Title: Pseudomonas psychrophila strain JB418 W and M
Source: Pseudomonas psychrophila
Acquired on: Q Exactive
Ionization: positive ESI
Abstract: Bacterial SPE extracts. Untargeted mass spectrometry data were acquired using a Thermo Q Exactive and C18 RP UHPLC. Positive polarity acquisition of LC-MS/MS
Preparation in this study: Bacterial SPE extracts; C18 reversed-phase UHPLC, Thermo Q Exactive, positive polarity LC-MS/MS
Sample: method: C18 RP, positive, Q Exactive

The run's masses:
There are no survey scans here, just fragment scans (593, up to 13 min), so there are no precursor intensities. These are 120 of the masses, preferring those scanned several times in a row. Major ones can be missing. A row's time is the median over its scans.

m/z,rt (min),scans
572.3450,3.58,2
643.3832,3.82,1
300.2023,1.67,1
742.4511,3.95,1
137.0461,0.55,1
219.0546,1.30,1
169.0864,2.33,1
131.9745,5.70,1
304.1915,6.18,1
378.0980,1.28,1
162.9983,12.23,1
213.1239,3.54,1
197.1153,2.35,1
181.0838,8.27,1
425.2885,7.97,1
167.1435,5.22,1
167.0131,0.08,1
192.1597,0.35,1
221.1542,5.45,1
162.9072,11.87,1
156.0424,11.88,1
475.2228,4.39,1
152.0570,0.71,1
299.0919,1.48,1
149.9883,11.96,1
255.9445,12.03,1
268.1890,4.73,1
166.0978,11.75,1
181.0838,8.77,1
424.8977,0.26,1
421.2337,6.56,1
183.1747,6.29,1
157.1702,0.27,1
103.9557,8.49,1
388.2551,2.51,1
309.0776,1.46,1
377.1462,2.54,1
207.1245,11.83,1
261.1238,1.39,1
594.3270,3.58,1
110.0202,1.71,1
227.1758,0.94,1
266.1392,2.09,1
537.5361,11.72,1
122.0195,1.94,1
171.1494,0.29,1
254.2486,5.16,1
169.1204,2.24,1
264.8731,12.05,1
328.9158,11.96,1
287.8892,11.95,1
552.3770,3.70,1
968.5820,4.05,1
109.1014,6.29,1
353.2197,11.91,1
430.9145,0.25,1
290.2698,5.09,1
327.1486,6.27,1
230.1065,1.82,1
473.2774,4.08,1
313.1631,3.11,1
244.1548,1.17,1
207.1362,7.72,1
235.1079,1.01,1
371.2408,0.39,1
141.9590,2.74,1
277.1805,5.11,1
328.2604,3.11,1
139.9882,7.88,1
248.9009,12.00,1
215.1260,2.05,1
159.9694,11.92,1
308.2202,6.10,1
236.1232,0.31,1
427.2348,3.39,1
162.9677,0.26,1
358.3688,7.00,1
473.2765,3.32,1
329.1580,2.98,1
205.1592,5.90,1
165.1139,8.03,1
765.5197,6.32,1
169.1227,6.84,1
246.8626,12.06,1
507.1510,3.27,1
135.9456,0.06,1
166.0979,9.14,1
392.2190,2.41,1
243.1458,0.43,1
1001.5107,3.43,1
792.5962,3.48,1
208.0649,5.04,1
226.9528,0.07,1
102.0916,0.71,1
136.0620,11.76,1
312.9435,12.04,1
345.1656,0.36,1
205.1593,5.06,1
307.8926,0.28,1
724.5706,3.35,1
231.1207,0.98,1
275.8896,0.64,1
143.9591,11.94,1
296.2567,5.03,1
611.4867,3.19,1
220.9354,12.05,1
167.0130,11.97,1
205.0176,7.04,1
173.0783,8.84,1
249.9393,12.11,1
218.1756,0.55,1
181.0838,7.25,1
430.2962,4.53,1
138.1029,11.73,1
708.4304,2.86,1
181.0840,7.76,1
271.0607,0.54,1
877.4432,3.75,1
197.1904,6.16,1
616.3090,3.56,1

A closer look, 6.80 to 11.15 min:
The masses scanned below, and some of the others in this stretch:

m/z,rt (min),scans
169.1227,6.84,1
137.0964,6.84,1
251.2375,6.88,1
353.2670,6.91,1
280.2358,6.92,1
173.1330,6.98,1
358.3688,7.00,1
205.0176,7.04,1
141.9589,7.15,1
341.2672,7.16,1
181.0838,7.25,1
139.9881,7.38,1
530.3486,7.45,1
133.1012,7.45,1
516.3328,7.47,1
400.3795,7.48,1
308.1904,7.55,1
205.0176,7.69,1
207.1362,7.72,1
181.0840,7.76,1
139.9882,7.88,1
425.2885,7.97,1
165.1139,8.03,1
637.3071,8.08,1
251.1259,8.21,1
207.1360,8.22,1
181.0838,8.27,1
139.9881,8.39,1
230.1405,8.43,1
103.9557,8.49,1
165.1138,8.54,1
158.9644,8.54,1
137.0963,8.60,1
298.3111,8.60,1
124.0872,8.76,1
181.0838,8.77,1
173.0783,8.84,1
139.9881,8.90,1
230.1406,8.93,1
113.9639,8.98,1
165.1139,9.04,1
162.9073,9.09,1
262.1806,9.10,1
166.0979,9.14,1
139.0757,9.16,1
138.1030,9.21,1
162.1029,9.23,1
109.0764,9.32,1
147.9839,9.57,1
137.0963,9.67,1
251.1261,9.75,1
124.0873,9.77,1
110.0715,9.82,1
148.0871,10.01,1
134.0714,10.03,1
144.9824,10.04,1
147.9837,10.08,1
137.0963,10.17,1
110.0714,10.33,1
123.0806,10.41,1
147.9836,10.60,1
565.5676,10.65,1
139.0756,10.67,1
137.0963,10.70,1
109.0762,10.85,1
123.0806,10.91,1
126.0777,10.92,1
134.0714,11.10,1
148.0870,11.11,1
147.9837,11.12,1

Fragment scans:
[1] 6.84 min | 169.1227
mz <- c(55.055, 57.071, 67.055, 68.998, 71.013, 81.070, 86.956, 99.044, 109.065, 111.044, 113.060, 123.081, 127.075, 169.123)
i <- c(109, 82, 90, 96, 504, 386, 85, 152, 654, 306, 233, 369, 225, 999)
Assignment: Precursor loses C3H6 to 127.075, C2H6O to 123.081, C4H8 to 113.060. Fragments with one fitting formula: 127.075 C7H11O2+, 123.081 C8H11O+, 113.060 C6H9O2+, 111.044 C6H7O2+, 109.065 C7H9O+, 99.044 C5H7O2+, 81.070 C6H9+, 71.013 C3H3O2+.

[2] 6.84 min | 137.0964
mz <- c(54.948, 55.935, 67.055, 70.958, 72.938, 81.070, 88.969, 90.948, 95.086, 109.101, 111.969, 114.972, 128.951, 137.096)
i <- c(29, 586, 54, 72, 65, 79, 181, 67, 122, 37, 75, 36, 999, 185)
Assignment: Ion formula probably C9H13O+. Much of the strong signal is not assigned to this ion.

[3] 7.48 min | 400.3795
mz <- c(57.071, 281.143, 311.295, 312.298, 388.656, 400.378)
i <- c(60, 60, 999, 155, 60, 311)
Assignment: Ion formula C24H50NO3+; adduct and structure open. Confidence 0.98.
Peak formulas, by exact mass:
  57.071 C4H9+
  311.295 C20H39O2+
  400.378 C24H50NO3+ (precursor)
Chance of each structure for C24H50NO3 [M]+:
  2-hydroxyethyl-dimethyl-(2-octadecanoyloxyethyl)azanium, CCCCCCCCCCCCCCCCCC(=O)OCC[N+](C)(C)CCO (0.42)
  something else (0.58)

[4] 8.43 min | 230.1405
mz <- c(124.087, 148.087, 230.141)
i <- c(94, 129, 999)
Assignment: Ion formula C12H16N5+; adduct and structure open. Confidence 0.91.
Peak formulas, by exact mass:
  124.087 C6H10N3+
  148.087 C8H10N3+
  230.141 C12H16N5+ (precursor)

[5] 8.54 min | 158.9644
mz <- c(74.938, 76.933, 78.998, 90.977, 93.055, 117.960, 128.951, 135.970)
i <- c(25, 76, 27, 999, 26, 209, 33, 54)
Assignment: Likely salt cluster ion. Confidence 0.80.

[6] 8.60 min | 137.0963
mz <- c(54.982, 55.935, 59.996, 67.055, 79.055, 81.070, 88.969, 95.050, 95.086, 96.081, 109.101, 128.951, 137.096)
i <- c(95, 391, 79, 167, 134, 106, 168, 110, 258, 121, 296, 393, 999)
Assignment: Ion formula C9H13O+; adduct and structure open.

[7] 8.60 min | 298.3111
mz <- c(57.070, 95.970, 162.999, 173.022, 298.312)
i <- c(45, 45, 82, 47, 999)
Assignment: Ion formula C19H40NO+; adduct and structure open.

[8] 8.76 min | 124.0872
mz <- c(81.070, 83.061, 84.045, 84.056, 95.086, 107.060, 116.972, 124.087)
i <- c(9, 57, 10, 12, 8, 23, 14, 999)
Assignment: Ion formula C6H10N3+; adduct and structure open. Confidence 1.00.
Peak formulas, by exact mass:
  83.061 C4H7N2+
  84.056 C3H6N3+
  107.060 C6H7N2+
  124.087 C6H10N3+ (precursor)

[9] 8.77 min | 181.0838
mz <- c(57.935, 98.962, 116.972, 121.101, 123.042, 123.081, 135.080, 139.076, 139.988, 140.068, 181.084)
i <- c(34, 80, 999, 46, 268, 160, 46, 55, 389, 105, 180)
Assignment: Ion formula probably C8H14NaO3+. The call may need more than this one scan. Much of the strong signal is not assigned to this ion.

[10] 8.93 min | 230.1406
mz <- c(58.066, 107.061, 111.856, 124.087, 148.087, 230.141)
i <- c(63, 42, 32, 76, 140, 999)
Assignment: Ion formula C12H16N5+; adduct and structure open. Confidence 0.93.
Peak formulas, by exact mass:
  58.066 C3H8N+
  107.061 C6H7N2+
  124.087 C6H10N3+
  148.087 C8H10N3+
  230.141 C12H16N5+ (precursor)

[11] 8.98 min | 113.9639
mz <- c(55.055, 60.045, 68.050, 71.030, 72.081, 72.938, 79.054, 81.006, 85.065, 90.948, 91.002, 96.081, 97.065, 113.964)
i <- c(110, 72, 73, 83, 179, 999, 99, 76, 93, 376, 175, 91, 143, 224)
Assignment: Likely inorganic or metal-containing ion. Confidence 0.80.

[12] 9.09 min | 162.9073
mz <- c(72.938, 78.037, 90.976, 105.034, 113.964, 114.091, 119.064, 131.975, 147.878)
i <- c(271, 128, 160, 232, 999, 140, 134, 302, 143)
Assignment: Likely inorganic or metal-containing ion. Confidence 0.80.

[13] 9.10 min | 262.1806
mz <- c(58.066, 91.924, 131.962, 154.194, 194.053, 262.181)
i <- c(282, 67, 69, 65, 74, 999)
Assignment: Ion formula probably C16H24NO2+. Confidence 0.81.
Peak formulas, by exact mass:
  58.066 C3H8N+
  262.181 C16H24NO2+ (precursor)

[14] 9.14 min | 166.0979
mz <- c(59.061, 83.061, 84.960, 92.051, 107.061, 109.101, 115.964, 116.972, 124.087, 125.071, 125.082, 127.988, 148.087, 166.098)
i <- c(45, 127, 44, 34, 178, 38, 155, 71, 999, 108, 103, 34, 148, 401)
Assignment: Ion C8H12N3O+, likely [M+H]+ of C8H11N3O; structure open. Confidence 0.93.
Peak formulas, by exact mass:
  59.061 C2H7N2+
  83.061 C4H7N2+
  107.061 C6H7N2+
  124.087 C6H10N3+
  125.071 C6H9N2O+
  148.087 C8H10N3+
  166.098 C8H12N3O+ (precursor)

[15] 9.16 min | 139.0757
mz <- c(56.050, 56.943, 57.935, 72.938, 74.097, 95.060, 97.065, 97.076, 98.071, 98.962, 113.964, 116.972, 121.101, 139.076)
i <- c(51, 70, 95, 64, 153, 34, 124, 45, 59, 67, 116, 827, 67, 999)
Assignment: Ion C8H11O2+, likely [M+H]+ of C8H10O2; structure open.

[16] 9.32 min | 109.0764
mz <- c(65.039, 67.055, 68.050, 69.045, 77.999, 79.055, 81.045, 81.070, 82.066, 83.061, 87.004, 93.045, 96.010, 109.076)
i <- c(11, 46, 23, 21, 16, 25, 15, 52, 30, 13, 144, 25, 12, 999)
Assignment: Ion C6H9N2+, likely [M+H]+ of C6H8N2; structure open.

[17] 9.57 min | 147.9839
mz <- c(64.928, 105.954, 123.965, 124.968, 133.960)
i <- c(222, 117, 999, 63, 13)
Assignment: Likely inorganic or metal-containing ion. Confidence 0.80.

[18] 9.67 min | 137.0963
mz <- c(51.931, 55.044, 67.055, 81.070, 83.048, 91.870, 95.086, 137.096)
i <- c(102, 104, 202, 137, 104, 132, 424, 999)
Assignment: Ion C9H13O+, likely [M+H]+ of C9H12O; structure open. Confidence 0.74.
Peak formulas, by exact mass:
  67.055 C5H7+
  81.070 C6H9+
  95.086 C7H11+
  137.096 C9H13O+ (precursor)
Chance of each structure for C9H12O [M+H]+:
  spiro[3-oxatricyclo[3.2.1.02,4]octane-6,1'-cyclopropane], C1C2CC3(CC3)C1C1OC21 (0.09)
  2-methyltricyclo[3.2.1.02,4]octan-8-one, CC12CC1C1CCC2C1=O (0.04)
  something else (0.87)

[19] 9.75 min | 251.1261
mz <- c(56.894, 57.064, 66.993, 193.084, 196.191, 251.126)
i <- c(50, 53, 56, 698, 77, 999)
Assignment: Ion formula probably C12H20NaO4+. Confidence 0.88.
Peak formulas, by exact mass:
  193.084 C9H14NaO3+
  251.126 C12H20NaO4+ (precursor)

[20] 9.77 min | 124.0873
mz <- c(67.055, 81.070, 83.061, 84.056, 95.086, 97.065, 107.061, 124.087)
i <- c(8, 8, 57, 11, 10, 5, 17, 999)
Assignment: Ion formula C6H10N3+; adduct and structure open. Confidence 1.00.
Peak formulas, by exact mass:
  67.055 C5H7+
  83.061 C4H7N2+
  84.056 C3H6N3+
  107.061 C6H7N2+
  124.087 C6H10N3+ (precursor)

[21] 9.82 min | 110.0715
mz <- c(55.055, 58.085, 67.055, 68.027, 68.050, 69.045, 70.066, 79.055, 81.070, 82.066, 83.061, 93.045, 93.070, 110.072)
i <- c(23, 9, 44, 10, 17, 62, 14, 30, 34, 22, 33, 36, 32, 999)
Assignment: Ion formula C5H8N3+; adduct and structure open. Confidence 1.00.
Peak formulas, by exact mass:
  55.055 C4H7+
  68.050 C4H6N+
  69.045 C3H5N2+
  70.066 C4H8N+
  83.061 C4H7N2+
  93.045 C5H5N2+
  110.072 C5H8N3+ (precursor)

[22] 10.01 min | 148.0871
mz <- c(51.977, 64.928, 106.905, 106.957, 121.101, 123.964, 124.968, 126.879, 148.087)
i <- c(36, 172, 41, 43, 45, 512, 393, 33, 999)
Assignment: Ion formula probably C8H10N3+. Much of the strong signal is not assigned to this ion.

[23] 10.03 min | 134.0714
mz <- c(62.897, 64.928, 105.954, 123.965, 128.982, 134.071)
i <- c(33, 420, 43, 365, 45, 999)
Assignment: Ion formula C7H8N3+; adduct and structure open.

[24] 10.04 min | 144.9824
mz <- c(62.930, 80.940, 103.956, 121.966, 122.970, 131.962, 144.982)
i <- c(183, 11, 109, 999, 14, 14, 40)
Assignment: Likely inorganic or metal-containing ion. Confidence 0.80.

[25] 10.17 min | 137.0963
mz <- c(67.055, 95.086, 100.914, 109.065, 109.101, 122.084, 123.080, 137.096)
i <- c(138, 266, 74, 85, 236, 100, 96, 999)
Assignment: Ion formula C9H13O+; adduct and structure open. Confidence 1.00.
Peak formulas, by exact mass:
  67.055 C5H7+
  95.086 C7H11+
  109.065 C7H9O+
  109.101 C8H13+
  123.080 C8H11O+
  137.096 C9H13O+ (precursor)
Chance of each structure for C9H12O [M+H]+:
  1-Phenyl-1-propanol, CCC(O)c1ccccc1 (0.16)
  something else (0.84)

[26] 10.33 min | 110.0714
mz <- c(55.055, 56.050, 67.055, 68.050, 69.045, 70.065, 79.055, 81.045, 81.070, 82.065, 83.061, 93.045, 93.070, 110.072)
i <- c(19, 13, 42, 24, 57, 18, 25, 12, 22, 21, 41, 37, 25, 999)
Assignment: Ion formula C5H8N3+; adduct and structure open. Confidence 1.00.
Peak formulas, by exact mass:
  55.055 C4H7+
  56.050 C3H6N+
  68.050 C4H6N+
  69.045 C3H5N2+
  70.065 C4H8N+
  81.045 C4H5N2+
  83.061 C4H7N2+
  93.045 C5H5N2+
  110.072 C5H8N3+ (precursor)

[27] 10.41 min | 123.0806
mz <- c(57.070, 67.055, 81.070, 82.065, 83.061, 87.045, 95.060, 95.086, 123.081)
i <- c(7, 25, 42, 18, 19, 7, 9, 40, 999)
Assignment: Ion C8H11O+, likely [M+H]+ of C8H10O; structure open. Confidence 0.97.
Peak formulas, by exact mass:
  57.070 C4H9+
  67.055 C5H7+
  81.070 C6H9+
  95.086 C7H11+
  123.081 C8H11O+ (precursor)
Chance of each structure for C8H10O [M+H]+:
  3,4-Xylenol, Cc1ccc(O)cc1C (0.08)
  2,6-Xylenol, Cc1cccc(C)c1O (0.06)
  4-Ethylphenol, CCc1ccc(O)cc1 (0.05)
  2,4-dimethylphenol, Cc1ccc(O)c(C)c1 (0.04)
  2,3-dimethylphenol, Cc1cccc(O)c1C (0.04)
  something else (0.73)

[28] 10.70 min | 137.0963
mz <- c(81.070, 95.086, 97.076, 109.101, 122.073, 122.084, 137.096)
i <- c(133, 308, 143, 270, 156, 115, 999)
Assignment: Ion C9H13O+, likely [M+H]+ of C9H12O; structure open. Confidence 0.98.
Peak formulas, by exact mass:
  81.070 C6H9+
  95.086 C7H11+
  109.101 C8H13+
  122.073 C8H10O+•
  137.096 C9H13O+ (precursor)
Chance of each structure for C9H12O [M+H]+:
  Mesitol, Cc1cc(C)c(O)c(C)c1 (0.13)
  3,4,5-trimethylphenol, Cc1cc(O)cc(C)c1C (0.06)
  2,4-Dimethylanisole, COc1ccc(C)cc1C (0.06)
  2,3,6-Trimethylphenol, Cc1ccc(C)c(O)c1C (0.06)
  2,3,5-trimethylphenol, Cc1cc(C)c(C)c(O)c1 (0.05)
  something else (0.64)

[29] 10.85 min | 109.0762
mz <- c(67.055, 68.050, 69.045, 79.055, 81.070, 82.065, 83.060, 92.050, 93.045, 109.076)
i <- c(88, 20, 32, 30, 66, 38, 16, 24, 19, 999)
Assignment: Ion C6H9N2+, likely [M+H]+ of C6H8N2; structure open. Confidence 0.99.
Peak formulas, by exact mass:
  67.055 C5H7+
  68.050 C4H6N+
  69.045 C3H5N2+
  82.065 C5H8N+
  83.060 C4H7N2+
  92.050 C6H6N+
  93.045 C5H5N2+
  109.076 C6H9N2+ (precursor)
Chance of each structure for C6H8N2 [M+H]+:
  2,6-dimethylpyrazine, Cc1cncc(C)n1 (0.14)
  2,5-dimethylpyrazine, Cc1cnc(C)cn1 (0.05)
  something else (0.81)

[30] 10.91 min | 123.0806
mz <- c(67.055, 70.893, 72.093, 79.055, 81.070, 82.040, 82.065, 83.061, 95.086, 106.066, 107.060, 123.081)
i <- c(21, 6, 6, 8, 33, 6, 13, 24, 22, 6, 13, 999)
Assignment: Ion C8H11O+, likely [M+H]+ of C8H10O; structure open. A better scan would help confirm this. Confidence 0.83.
Peak formulas, by exact mass:
  67.055 C5H7+
  79.055 C6H7+
  81.070 C6H9+
  95.086 C7H11+
  123.081 C8H11O+ (precursor)
Chance of each structure for C8H10O [M+H]+:
  4-methylidene-2-oxatricyclo[3.2.1.01,3]octane, C=C1C2CCC3(C2)OC13 (0.07)
  4-ethenylhexa-1,4-dien-3-one, C=CC(=O)C(C=C)=CC (0.04)
  1,2,3,5-tetrahydropentalen-2-ol, OC1CC2=CCC=C2C1 (0.04)
  something else (0.85)

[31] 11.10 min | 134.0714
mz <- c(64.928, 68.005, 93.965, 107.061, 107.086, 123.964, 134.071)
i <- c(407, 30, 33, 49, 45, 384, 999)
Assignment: Ion formula C7H8N3+; adduct and structure open.

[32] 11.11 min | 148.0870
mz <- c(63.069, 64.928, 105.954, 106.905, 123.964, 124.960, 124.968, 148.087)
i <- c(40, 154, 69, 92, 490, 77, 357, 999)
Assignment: Likely inorganic or metal-containing ion. A better scan would help confirm this. Confidence 0.73.

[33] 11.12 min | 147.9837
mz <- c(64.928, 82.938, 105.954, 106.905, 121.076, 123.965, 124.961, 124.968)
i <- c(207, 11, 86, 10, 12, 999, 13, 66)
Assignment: Likely inorganic or metal-containing ion. Confidence 0.80.

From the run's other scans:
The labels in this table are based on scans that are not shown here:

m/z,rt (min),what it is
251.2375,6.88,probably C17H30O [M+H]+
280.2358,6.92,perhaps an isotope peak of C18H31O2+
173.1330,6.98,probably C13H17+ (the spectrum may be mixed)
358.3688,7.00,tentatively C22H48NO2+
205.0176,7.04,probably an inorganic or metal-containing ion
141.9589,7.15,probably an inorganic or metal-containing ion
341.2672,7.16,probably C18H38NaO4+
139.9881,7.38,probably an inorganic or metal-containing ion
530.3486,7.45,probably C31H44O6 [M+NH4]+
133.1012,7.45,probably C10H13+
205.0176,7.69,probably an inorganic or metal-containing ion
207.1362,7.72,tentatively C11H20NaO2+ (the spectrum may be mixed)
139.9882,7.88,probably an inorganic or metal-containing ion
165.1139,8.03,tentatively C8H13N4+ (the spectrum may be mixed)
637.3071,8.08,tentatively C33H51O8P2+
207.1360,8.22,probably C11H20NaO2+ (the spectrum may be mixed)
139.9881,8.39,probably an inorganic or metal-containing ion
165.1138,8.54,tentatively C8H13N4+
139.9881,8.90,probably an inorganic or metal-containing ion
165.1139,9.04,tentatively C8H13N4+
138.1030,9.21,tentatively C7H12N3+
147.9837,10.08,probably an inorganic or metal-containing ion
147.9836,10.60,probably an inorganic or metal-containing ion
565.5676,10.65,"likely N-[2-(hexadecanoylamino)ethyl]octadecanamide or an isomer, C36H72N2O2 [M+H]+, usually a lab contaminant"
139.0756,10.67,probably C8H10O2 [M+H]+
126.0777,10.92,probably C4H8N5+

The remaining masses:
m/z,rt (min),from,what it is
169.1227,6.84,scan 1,not assigned
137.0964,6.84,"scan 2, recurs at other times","tentatively C9H13O+ (the spectrum may be mixed) (perhaps background, or a peak's tail)"
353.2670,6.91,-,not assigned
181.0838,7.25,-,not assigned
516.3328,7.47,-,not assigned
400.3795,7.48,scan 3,C24H50NO3+
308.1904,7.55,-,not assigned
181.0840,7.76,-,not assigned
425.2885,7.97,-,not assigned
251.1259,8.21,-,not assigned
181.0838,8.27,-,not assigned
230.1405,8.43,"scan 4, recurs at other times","C12H16N5+ (perhaps background, or a peak's tail)"
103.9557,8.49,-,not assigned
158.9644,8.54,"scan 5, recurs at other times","probably a salt cluster ion (perhaps background, or a peak's tail)"
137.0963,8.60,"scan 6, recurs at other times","probably C9H13O+ (perhaps background, or a peak's tail)"
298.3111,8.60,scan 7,probably C19H40NO+
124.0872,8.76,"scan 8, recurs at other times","C6H10N3+ (perhaps background, or a peak's tail)"
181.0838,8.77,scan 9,tentatively C8H14NaO3+ (the spectrum may be mixed)
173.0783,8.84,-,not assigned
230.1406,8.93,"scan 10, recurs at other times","C12H16N5+ (perhaps background, or a peak's tail)"
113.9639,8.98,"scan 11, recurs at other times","probably an inorganic or metal-containing ion (perhaps background, or a peak's tail)"
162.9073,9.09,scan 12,probably an inorganic or metal-containing ion
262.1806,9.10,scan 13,tentatively C16H24NO2+
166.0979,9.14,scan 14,probably C8H11N3O [M+H]+
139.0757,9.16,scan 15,probably C8H10O2 [M+H]+
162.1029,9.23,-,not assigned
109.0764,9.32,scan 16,probably C6H8N2 [M+H]+
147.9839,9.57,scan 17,probably an inorganic or metal-containing ion
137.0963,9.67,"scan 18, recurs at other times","probably C9H12O [M+H]+ (perhaps background, or a peak's tail)"
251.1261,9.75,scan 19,tentatively C12H20NaO4+
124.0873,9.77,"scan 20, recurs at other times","C6H10N3+ (perhaps background, or a peak's tail)"
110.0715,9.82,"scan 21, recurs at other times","C5H8N3+ (perhaps background, or a peak's tail)"
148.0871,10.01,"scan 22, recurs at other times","tentatively C8H10N3+ (the spectrum may be mixed) (perhaps background, or a peak's tail)"
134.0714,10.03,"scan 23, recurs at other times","probably C7H8N3+ (perhaps background, or a peak's tail)"
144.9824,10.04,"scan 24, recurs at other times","probably an inorganic or metal-containing ion (perhaps background, or a peak's tail)"
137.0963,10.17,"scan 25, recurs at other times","C9H13O+ (perhaps background, or a peak's tail)"
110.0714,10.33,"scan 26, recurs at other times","C5H8N3+ (perhaps background, or a peak's tail)"
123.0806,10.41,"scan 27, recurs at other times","probably C8H10O [M+H]+ (perhaps background, or a peak's tail)"
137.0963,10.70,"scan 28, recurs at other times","probably C9H12O [M+H]+ (perhaps background, or a peak's tail)"
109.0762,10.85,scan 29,probably C6H8N2 [M+H]+
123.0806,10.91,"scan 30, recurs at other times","probably C8H10O [M+H]+ (perhaps background, or a peak's tail)"
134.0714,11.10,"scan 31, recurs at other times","probably C7H8N3+ (perhaps background, or a peak's tail)"
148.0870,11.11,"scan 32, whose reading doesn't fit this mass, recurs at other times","not assigned (perhaps background, or a peak's tail)"
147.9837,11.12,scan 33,probably an inorganic or metal-containing ion